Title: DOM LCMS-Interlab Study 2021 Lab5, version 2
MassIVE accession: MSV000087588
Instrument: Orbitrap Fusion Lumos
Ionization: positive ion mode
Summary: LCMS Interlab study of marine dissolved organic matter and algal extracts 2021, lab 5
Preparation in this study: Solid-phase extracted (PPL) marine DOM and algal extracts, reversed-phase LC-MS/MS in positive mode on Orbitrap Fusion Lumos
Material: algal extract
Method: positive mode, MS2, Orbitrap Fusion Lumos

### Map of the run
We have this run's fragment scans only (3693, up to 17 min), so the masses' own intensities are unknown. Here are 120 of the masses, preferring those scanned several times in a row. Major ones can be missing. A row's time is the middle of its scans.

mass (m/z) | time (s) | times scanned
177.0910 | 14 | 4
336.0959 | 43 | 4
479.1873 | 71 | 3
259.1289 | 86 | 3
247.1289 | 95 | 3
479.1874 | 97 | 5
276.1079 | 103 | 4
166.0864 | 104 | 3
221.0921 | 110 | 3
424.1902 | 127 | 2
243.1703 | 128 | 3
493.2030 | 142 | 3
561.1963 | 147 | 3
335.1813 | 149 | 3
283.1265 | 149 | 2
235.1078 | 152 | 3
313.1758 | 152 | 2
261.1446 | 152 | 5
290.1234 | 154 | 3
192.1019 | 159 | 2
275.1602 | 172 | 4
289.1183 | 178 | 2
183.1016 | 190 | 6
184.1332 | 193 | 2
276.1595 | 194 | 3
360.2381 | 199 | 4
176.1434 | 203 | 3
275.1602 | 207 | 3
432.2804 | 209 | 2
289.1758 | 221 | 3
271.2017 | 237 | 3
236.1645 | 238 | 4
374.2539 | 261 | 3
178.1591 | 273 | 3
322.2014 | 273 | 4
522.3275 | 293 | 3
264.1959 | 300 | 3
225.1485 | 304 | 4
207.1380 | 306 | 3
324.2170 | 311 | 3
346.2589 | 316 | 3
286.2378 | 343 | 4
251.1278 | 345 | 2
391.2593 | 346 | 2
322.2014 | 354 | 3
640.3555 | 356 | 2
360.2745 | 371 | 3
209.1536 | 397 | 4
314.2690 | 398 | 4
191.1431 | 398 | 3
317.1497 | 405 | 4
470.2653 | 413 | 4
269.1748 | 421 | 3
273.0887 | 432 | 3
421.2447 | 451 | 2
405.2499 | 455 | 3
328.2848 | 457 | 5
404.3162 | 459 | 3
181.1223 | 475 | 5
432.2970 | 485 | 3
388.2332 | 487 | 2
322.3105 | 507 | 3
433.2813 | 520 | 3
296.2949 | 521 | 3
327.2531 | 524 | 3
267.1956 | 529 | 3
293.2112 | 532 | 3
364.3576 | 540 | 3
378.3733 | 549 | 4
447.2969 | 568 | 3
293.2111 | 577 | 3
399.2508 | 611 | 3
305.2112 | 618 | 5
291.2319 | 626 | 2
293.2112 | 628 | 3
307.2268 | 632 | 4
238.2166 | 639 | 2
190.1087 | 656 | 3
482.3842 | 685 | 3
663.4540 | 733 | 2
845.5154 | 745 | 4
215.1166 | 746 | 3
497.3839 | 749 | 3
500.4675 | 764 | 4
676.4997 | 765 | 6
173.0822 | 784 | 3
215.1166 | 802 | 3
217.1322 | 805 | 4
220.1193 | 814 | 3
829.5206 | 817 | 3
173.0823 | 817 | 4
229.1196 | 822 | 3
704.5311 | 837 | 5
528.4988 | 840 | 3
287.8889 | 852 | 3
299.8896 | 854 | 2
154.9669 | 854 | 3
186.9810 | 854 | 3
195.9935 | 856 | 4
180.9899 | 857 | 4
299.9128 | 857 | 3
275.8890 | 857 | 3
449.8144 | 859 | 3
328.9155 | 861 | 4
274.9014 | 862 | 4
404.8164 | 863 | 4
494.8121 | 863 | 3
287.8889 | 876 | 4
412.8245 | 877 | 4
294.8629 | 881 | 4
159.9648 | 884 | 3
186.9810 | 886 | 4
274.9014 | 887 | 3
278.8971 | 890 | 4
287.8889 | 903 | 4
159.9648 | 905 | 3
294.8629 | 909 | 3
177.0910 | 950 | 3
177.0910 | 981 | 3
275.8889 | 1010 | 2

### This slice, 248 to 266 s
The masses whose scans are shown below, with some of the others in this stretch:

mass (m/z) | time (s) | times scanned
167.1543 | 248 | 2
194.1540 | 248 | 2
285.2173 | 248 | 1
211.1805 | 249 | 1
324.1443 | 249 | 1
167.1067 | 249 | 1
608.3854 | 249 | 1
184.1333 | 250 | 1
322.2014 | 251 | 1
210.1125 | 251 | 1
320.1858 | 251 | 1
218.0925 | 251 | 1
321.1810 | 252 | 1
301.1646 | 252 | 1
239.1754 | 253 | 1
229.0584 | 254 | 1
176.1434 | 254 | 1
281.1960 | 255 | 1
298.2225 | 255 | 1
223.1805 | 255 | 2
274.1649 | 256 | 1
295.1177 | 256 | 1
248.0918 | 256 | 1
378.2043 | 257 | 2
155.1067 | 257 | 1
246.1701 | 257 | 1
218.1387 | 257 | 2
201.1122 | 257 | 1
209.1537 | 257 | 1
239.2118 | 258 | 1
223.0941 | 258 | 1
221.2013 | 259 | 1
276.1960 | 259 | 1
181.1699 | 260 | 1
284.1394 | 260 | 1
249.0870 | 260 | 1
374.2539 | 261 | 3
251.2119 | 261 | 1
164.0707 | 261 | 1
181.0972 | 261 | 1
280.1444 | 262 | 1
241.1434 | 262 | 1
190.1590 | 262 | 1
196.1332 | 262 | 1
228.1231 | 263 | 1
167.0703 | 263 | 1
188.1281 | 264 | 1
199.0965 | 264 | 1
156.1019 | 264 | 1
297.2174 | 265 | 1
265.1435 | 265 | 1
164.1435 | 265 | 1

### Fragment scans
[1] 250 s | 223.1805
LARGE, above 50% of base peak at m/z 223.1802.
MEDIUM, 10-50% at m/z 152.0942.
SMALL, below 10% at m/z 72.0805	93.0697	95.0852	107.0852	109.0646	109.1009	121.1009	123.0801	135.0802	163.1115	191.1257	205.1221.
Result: Likely formula C13H22N2O ([M+H]+, ion C13H23N2O+). (p = 0.84).
Fragment ions:
- 72.0805 C4H10N+
- 93.0697 C7H9+
- 95.0852 C7H11+
- 107.0852 C8H11+
- 109.0646 C7H9O+
- 109.1009 C8H13+
- 121.1009 C9H13+
- 123.0801 C8H11O+
- 135.0802 C9H11O+
- 152.0942 C8H12N2O+•
- 163.1115 C11H15O+
- 223.1802 precursor

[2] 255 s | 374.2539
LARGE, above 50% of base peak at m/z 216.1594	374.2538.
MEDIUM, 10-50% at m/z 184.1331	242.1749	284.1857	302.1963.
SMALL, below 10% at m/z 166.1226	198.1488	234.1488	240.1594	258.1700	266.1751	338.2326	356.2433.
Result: Likely formula C19H35NO6 ([M+H]+, ion C19H36NO6+). (p = 0.88).
Fragment ions:
- 166.1226 C10H16NO+
- 184.1331 C10H18NO2+
- 198.1488 C11H20NO2+
- 216.1594 C11H22NO3+
- 240.1594 C13H22NO3+
- 242.1749 C13H24NO3+
- 258.1700 C13H24NO4+
- 284.1857 C15H26NO4+
- 302.1963 C15H28NO5+
- 338.2326 C19H32NO4+
- 356.2433 C19H34NO5+
- 374.2538 precursor

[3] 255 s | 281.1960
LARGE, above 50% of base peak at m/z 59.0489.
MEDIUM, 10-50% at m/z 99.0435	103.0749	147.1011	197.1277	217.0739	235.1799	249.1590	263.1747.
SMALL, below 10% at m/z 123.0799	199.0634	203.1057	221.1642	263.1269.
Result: Likely formula C13H28O6 ([M+H]+, ion C13H29O6+). (p = 0.96).
Fragment ions:
- 59.0489 C3H7O+
- 99.0435 C5H7O2+
- 103.0749 C5H11O2+
- 123.0799 C8H11O+
- 147.1011 C7H15O3+

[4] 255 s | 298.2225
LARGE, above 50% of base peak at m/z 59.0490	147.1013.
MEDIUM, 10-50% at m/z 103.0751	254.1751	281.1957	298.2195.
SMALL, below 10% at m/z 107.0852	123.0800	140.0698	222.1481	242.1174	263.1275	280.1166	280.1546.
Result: Appears at about the same time as scan 3, and together they fit one molecule, C13H28O6, as [M+H]+ there and [M+NH4]+ here. So this ion is probably C13H32NO6+.
Fragment ions:
- 59.0490 C3H7O+
- 103.0751 C5H11O2+
- 107.0852 C8H11+
- 123.0800 C8H11O+
- 147.1013 C7H15O3+
- 281.1957 C13H29O6+
- 298.2195 precursor

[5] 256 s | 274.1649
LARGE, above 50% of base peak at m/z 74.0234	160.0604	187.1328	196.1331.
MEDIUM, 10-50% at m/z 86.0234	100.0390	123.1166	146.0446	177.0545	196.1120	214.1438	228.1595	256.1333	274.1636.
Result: Likely formula C13H23NO5 ([M+H]+, ion C13H24NO5+). (p = 0.85).
Fragment ions:
- 74.0234 C2H4NO2+
- 86.0234 C3H4NO2+
- 100.0390 C4H6NO2+
- 123.1166 C9H15+
- 146.0446 C5H8NO4+
- 160.0604 C6H10NO4+
- 187.1328 C10H19O3+
- 196.1331 C11H18NO2+
- 214.1438 C11H20NO3+
- 228.1595 C12H22NO3+
- 274.1636 precursor

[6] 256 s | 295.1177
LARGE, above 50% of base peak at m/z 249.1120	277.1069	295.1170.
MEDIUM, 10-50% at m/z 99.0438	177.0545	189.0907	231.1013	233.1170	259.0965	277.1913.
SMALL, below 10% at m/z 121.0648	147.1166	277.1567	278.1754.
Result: Likely formula C15H18O6 ([M+H]+, ion C15H19O6+). (p = 0.94).
Fragment ions:
- 99.0438 C5H7O2+
- 121.0648 C8H9O+
- 147.1166 C11H15+
- 177.0545 C10H9O3+
- 189.0907 C12H13O2+
- 231.1013 C14H15O3+
- 233.1170 C14H17O3+
- 249.1120 C14H17O4+
- 259.0965 C15H15O4+
- 277.1069 C15H17O5+
- 295.1170 precursor

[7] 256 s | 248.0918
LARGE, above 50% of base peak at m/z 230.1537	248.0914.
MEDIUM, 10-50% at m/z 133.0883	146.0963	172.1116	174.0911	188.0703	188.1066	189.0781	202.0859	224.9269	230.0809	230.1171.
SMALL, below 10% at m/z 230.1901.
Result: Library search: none. No confident formula. Mass differences fit H2O to 230.0809, CH2O2 to 202.0859, C2H4O2 to 188.0703, C2H2O3 to 174.0911. Fragments with one fitting formula: 172.1116 C12H14N+, 146.0963 C10H12N+.

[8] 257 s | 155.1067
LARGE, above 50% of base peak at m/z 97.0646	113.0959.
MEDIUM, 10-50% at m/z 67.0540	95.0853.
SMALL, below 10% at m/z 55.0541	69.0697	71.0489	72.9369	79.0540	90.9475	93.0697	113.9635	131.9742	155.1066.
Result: Ion formula C9H15O2+; adduct and structure open. (p = 1.00).
Fragment ions:
- 55.0541 C4H7+
- 67.0540 C5H7+
- 69.0697 C5H9+
- 71.0489 C4H7O+
- 95.0853 C7H11+
- 97.0646 C6H9O+
- 113.0959 C7H13O+
- 155.1066 precursor

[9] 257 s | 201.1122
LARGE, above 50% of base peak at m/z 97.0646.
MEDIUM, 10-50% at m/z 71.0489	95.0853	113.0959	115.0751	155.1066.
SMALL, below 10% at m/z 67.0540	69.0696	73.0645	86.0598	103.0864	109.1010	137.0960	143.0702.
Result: Likely formula C10H16O4 ([M+H]+, ion C10H17O4+). (p = 0.85).
Fragment ions:
- 69.0696 C5H9+
- 71.0489 C4H7O+
- 73.0645 C4H9O+
- 95.0853 C7H11+
- 97.0646 C6H9O+
- 113.0959 C7H13O+
- 115.0751 C6H11O2+
- 143.0702 C7H11O3+
- 155.1066 C9H15O2+

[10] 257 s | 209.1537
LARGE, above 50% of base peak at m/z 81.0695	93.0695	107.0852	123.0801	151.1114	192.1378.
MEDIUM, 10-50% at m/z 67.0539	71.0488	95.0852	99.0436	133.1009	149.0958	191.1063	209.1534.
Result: Likely formula C13H20O2 ([M+H]+, ion C13H21O2+). (p = 0.85).
Fragment ions:
- 67.0539 C5H7+
- 71.0488 C4H7O+
- 81.0695 C6H9+
- 93.0695 C7H9+
- 95.0852 C7H11+
- 99.0436 C5H7O2+
- 107.0852 C8H11+
- 123.0801 C8H11O+
- 133.1009 C10H13+
- 149.0958 C10H13O+
- 151.1114 C10H15O+
- 209.1534 precursor
Candidates for C13H20O2 [M+H]+, with the chance of each:
- CC(=O)C=CC12OC1(C)CCCC2(C)C 0.12
- other 0.88

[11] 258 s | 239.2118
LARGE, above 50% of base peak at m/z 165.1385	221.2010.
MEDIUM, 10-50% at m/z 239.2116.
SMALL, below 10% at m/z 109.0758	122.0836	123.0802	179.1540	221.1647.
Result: Likely formula C14H26N2O ([M+H]+, ion C14H27N2O+). (p = 0.86).
Fragment ions:
- 165.1385 C10H17N2+
- 221.2010 C14H25N2+
- 239.2116 precursor

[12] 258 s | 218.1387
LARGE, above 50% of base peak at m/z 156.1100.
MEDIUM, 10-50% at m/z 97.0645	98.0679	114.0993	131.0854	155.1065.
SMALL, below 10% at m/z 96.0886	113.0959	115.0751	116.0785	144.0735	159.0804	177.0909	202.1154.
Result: Elutes with scan 9, and together they fit one molecule, C10H16O4, as [M+H]+ there and [M+NH4]+ here. So this ion is probably C10H20NO4+.

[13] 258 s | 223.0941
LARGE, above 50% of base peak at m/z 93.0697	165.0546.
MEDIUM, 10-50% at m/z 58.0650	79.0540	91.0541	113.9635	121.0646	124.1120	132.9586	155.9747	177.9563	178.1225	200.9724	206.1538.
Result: Appears at about the same time as scan 9, and together they fit one molecule, C10H16O4, as [M+H]+ there and [M+Na]+ here. The ion is then C10H16NaO4+.

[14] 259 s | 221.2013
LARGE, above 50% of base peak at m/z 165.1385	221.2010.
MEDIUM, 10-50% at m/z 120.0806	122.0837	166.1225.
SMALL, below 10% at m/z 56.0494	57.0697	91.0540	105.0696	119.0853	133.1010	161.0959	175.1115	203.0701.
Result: Comes out with scan 11, and together they fit one molecule, C14H26N2O, as [M+H]+ there and [M+H-H2O]+ here. The ion is then C14H25N2+.
Fragment ions:
- 56.0494 C3H6N+
- 57.0697 C4H9+
- 91.0540 C7H7+
- 105.0696 C8H9+
- 119.0853 C9H11+
- 120.0806 C8H10N+
- 122.0837 C7H10N2+•
- 133.1010 C10H13+
- 165.1385 C10H17N2+
- 221.2010 precursor

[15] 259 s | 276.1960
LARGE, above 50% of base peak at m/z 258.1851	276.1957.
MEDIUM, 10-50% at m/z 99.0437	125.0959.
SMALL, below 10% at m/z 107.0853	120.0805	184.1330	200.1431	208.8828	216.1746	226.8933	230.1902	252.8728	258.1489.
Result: Likely formula C17H25NO2 ([M+H]+, ion C17H26NO2+). (p = 0.82).
Fragment ions:
- 99.0437 C5H7O2+
- 107.0853 C8H11+
- 120.0805 C8H10N+
- 125.0959 C8H13O+
- 184.1330 C10H18NO2+
- 200.1431 C14H18N+
- 216.1746 C15H22N+
- 230.1902 C16H24N+
- 258.1851 C17H24NO+
- 276.1957 precursor

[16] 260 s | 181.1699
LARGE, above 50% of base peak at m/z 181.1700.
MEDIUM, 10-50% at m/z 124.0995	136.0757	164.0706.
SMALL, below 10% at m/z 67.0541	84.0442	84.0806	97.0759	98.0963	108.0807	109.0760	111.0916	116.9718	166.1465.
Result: Ion formula probably C11H21N2+.

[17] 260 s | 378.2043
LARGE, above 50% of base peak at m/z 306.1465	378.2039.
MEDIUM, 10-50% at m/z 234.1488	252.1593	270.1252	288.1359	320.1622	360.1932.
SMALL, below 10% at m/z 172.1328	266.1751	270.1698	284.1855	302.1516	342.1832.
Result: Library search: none. Tentative formulas, best first: C17H33NO6P+, score 0.68. The first would be C17H32NO6P as [M+H]+. Under C17H33NO6P+: peaks explained: 360.1932 C17H31NO5P+, 320.1622 C14H27NO5P+, 306.1465 C13H25NO5P+, 302.1516 C14H25NO4P+, 288.1359 C13H23NO4P+, 266.1751 C15H24NO3+, 252.1593 C14H22NO3+, 234.1488 C14H20NO2+, 172.1328 C9H18NO2+. Mass differences fit H2O to 360.1932.

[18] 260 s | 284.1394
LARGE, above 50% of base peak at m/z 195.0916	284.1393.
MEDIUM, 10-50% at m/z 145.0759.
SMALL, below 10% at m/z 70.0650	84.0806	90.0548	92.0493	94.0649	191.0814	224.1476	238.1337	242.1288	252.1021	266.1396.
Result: Likely formula C16H17N3O2 ([M+H]+, ion C16H18N3O2+). (p = 0.95).
Fragment ions:
- 90.0548 C3H8NO2+
- 94.0649 C6H8N+
- 145.0759 C9H9N2+
- 191.0814 C10H11N2O2+
- 195.0916 C13H11N2+
- 284.1393 precursor
Candidates for C16H17N3O2 [M+H]+, with the chance of each:
- CC(N=C(Nc1ccccc1)Nc1ccccc1)C(=O)O (in silico) 0.20
- other 0.80

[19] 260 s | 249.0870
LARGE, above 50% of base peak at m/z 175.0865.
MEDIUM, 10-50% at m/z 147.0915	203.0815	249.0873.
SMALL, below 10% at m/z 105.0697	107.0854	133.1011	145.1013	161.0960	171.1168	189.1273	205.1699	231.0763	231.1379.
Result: Likely formula C12H12N2O4 ([M+H]+, ion C12H13N2O4+). (p = 0.96).
Fragment ions:
- 105.0697 C8H9+
- 107.0854 C8H11+
- 133.1011 C10H13+
- 145.1013 C11H13+
- 147.0915 C9H11N2+
- 161.0960 C11H13O+
- 175.0865 C10H11N2O+
- 203.0815 C11H11N2O2+
- 231.0763 C12H11N2O3+
- 249.0873 precursor

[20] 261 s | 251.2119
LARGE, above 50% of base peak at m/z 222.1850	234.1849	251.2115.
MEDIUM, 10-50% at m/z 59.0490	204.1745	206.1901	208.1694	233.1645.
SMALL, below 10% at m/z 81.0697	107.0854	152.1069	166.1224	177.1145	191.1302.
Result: Ion formula C15H27N2O+; adduct and structure open. (p = 0.95).
Fragment ions:
- 59.0490 C3H7O+
- 81.0697 C6H9+
- 107.0854 C8H11+
- 152.1069 C9H14NO+
- 166.1224 C10H16NO+
- 204.1745 C14H22N+
- 206.1901 C14H24N+
- 208.1694 C13H22NO+
- 222.1850 C14H24NO+
- 234.1849 C15H24NO+
- 251.2115 precursor

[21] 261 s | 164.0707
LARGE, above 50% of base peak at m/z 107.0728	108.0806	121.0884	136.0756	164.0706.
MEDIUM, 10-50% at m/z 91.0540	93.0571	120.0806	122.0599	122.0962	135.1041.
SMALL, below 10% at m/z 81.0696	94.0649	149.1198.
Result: Ion formula C9H10NO2+; adduct and structure open. (p = 1.00).
Fragment ions:
- 81.0696 C6H9+
- 91.0540 C7H7+
- 93.0571 C6H7N+•
- 94.0649 C6H8N+
- 107.0728 C7H9N+•
- 108.0806 C7H10N+
- 120.0806 C8H10N+
- 122.0599 C7H8NO+
- 136.0756 C8H10NO+
- 164.0706 precursor

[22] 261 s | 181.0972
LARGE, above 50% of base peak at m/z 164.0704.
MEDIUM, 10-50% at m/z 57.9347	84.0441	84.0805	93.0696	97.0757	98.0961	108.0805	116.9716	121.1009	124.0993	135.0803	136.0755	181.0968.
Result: Ion formula C9H13N2O2+; adduct and structure open. (p = 1.00).
Fragment ions:
- 84.0441 C4H6NO+
- 84.0805 C5H10N+
- 93.0696 C7H9+
- 97.0757 C5H9N2+
- 98.0961 C6H12N+
- 108.0805 C7H10N+
- 136.0755 C8H10NO+
- 164.0704 C9H10NO2+
- 181.0968 precursor

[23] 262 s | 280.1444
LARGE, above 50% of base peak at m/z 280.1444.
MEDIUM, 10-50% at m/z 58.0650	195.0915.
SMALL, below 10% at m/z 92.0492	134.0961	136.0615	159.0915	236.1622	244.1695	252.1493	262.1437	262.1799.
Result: Tentatively CN1CCN2c3ncccc3Cc3ccccc3C2C1=O (C17H17N3O, [M+H]+). (p = 0.54).
Fragment ions:
- 58.0650 C3H8N+
- 195.0915 C13H11N2+
- 280.1444 precursor
Candidates for C17H17N3O [M+H]+, with the chance of each:
- CN1CCN2c3ncccc3Cc3ccccc3C2C1=O 0.54
- other 0.46

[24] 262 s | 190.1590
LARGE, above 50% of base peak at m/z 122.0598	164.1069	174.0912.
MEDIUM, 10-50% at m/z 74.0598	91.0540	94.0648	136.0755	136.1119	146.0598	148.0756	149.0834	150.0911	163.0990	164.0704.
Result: Likely formula C13H19N ([M+H]+, ion C13H20N+). Some main peaks are unassigned, so the spectrum may be mixed.

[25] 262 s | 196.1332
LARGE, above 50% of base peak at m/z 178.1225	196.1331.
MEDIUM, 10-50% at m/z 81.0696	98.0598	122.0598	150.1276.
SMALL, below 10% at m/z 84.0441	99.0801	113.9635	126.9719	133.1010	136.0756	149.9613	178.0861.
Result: Ion formula C11H18NO2+; adduct and structure open. (p = 0.99).
Fragment ions:
- 81.0696 C6H9+
- 84.0441 C4H6NO+
- 98.0598 C5H8NO+
- 99.0801 C6H11O+
- 122.0598 C7H8NO+
- 133.1010 C10H13+
- 136.0756 C8H10NO+
- 150.1276 C10H16N+
- 178.1225 C11H16NO+
- 196.1331 precursor

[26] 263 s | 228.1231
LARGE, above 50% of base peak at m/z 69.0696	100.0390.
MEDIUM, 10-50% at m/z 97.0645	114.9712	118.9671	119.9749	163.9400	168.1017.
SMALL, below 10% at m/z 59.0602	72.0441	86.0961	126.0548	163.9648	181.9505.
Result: Ion formula probably C11H18NO4+. (p = 0.89).
Fragment ions:
- 69.0696 C5H9+
- 72.0441 C3H6NO+
- 86.0961 C5H12N+
- 97.0645 C6H9O+
- 100.0390 C4H6NO2+
- 126.0548 C6H8NO2+
- 168.1017 C9H14NO2+

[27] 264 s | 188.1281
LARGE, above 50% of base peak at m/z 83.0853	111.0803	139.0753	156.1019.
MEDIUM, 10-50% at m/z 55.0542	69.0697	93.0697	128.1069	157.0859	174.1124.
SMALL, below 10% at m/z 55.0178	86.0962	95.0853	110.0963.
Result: Ion formula C9H18NO3+; adduct and structure open. (p = 1.00).
Fragment ions:
- 55.0178 C3H3O+
- 55.0542 C4H7+
- 69.0697 C5H9+
- 83.0853 C6H11+
- 86.0962 C5H12N+
- 93.0697 C7H9+
- 95.0853 C7H11+
- 110.0963 C7H12N+
- 111.0803 C7H11O+
- 128.1069 C7H14NO+
- 139.0753 C8H11O2+
- 156.1019 C8H14NO2+
- 157.0859 C8H13O3+
- 174.1124 C8H16NO3+

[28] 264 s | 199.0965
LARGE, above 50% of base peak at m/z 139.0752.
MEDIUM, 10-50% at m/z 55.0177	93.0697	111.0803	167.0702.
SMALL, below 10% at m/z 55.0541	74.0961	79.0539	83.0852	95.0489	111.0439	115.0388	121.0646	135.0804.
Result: Likely formula C10H14O4 ([M+H]+, ion C10H15O4+). (p = 0.85).
Fragment ions:
- 55.0177 C3H3O+
- 55.0541 C4H7+
- 79.0539 C6H7+
- 83.0852 C6H11+
- 93.0697 C7H9+
- 95.0489 C6H7O+
- 111.0439 C6H7O2+
- 111.0803 C7H11O+
- 115.0388 C5H7O3+
- 121.0646 C8H9O+
- 135.0804 C9H11O+
- 139.0752 C8H11O2+
- 167.0702 C9H11O3+

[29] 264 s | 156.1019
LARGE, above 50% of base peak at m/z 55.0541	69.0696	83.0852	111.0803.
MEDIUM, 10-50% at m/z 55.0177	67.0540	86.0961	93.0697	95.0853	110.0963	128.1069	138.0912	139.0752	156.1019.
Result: Ion formula C8H14NO2+; adduct and structure open. (p = 1.00).
Fragment ions:
- 55.0177 C3H3O+
- 55.0541 C4H7+
- 67.0540 C5H7+
- 69.0696 C5H9+
- 83.0852 C6H11+
- 86.0961 C5H12N+
- 93.0697 C7H9+
- 95.0853 C7H11+
- 110.0963 C7H12N+
- 111.0803 C7H11O+
- 128.1069 C7H14NO+
- 138.0912 C8H12NO+
- 139.0752 C8H11O2+
- 156.1019 precursor

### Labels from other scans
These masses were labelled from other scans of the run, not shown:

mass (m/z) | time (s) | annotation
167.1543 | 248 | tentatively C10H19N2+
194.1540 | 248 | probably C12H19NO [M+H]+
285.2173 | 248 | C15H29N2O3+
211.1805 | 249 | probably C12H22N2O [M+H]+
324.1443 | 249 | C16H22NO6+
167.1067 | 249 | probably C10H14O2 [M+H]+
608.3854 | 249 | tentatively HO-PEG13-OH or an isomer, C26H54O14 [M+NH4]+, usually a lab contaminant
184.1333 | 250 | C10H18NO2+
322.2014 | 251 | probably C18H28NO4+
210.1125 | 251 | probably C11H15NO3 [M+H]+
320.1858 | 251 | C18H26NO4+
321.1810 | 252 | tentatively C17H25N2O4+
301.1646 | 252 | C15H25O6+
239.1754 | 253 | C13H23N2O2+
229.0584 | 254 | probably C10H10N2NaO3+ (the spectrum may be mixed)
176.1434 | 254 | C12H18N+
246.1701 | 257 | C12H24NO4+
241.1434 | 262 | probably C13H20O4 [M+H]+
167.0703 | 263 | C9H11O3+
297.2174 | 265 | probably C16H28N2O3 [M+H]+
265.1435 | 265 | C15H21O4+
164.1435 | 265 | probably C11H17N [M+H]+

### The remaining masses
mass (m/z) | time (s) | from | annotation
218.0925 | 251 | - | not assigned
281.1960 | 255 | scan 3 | probably C13H28O6 [M+H]+
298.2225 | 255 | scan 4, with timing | probably [M+NH4]+ of the molecule that gives 281.1960 (C13H28O6)
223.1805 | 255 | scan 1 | probably C13H22N2O [M+H]+
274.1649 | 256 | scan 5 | probably C13H23NO5 [M+H]+
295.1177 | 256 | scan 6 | probably C15H18O6 [M+H]+
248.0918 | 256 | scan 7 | not assigned
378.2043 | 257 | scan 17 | not assigned
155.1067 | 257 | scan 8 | C9H15O2+
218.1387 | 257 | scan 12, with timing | probably [M+NH4]+ of the molecule that gives 201.1122 (C10H16O4)
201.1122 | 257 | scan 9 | probably C10H16O4 [M+H]+
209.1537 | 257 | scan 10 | probably C13H20O2 [M+H]+
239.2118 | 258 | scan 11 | probably C14H26N2O [M+H]+
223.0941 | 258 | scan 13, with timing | probably [M+Na]+ of the molecule that gives 201.1122 (C10H16O4)
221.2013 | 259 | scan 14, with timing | probably [M+H-H2O]+ of the molecule that gives 239.2118 (C14H26N2O)
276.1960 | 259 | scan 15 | probably C17H25NO2 [M+H]+
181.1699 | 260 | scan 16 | tentatively C11H21N2+
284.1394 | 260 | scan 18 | probably C16H17N3O2 [M+H]+
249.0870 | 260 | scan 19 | probably C12H12N2O4 [M+H]+
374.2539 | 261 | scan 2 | probably C19H35NO6 [M+H]+
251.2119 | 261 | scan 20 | C15H27N2O+
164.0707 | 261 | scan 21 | C9H10NO2+
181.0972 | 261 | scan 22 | C9H13N2O2+
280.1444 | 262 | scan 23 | tentatively CN1CCN2c3ncccc3Cc3ccccc3C2C1=O, C17H17N3O [M+H]+
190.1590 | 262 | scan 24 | probably C13H19N [M+H]+ (the spectrum may be mixed)
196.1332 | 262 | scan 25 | C11H18NO2+
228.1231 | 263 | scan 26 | tentatively C11H18NO4+
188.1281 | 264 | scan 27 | C9H18NO3+
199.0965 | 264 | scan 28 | probably C10H14O4 [M+H]+
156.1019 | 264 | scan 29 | C8H14NO2+

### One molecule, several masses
- At 255 s, 2 masses probably come from one molecule, C13H28O6: 281.1960 [M+H]+ and 298.2225 [M+NH4]+.
- At 257 s, 3 masses probably come from one molecule, C10H16O4: 201.1122 [M+H]+, 223.0941 [M+Na]+ and 218.1387 [M+NH4]+.
- At 258 s, 2 masses probably come from one molecule, C14H26N2O: 239.2118 [M+H]+ and 221.2013 [M+H-H2O]+.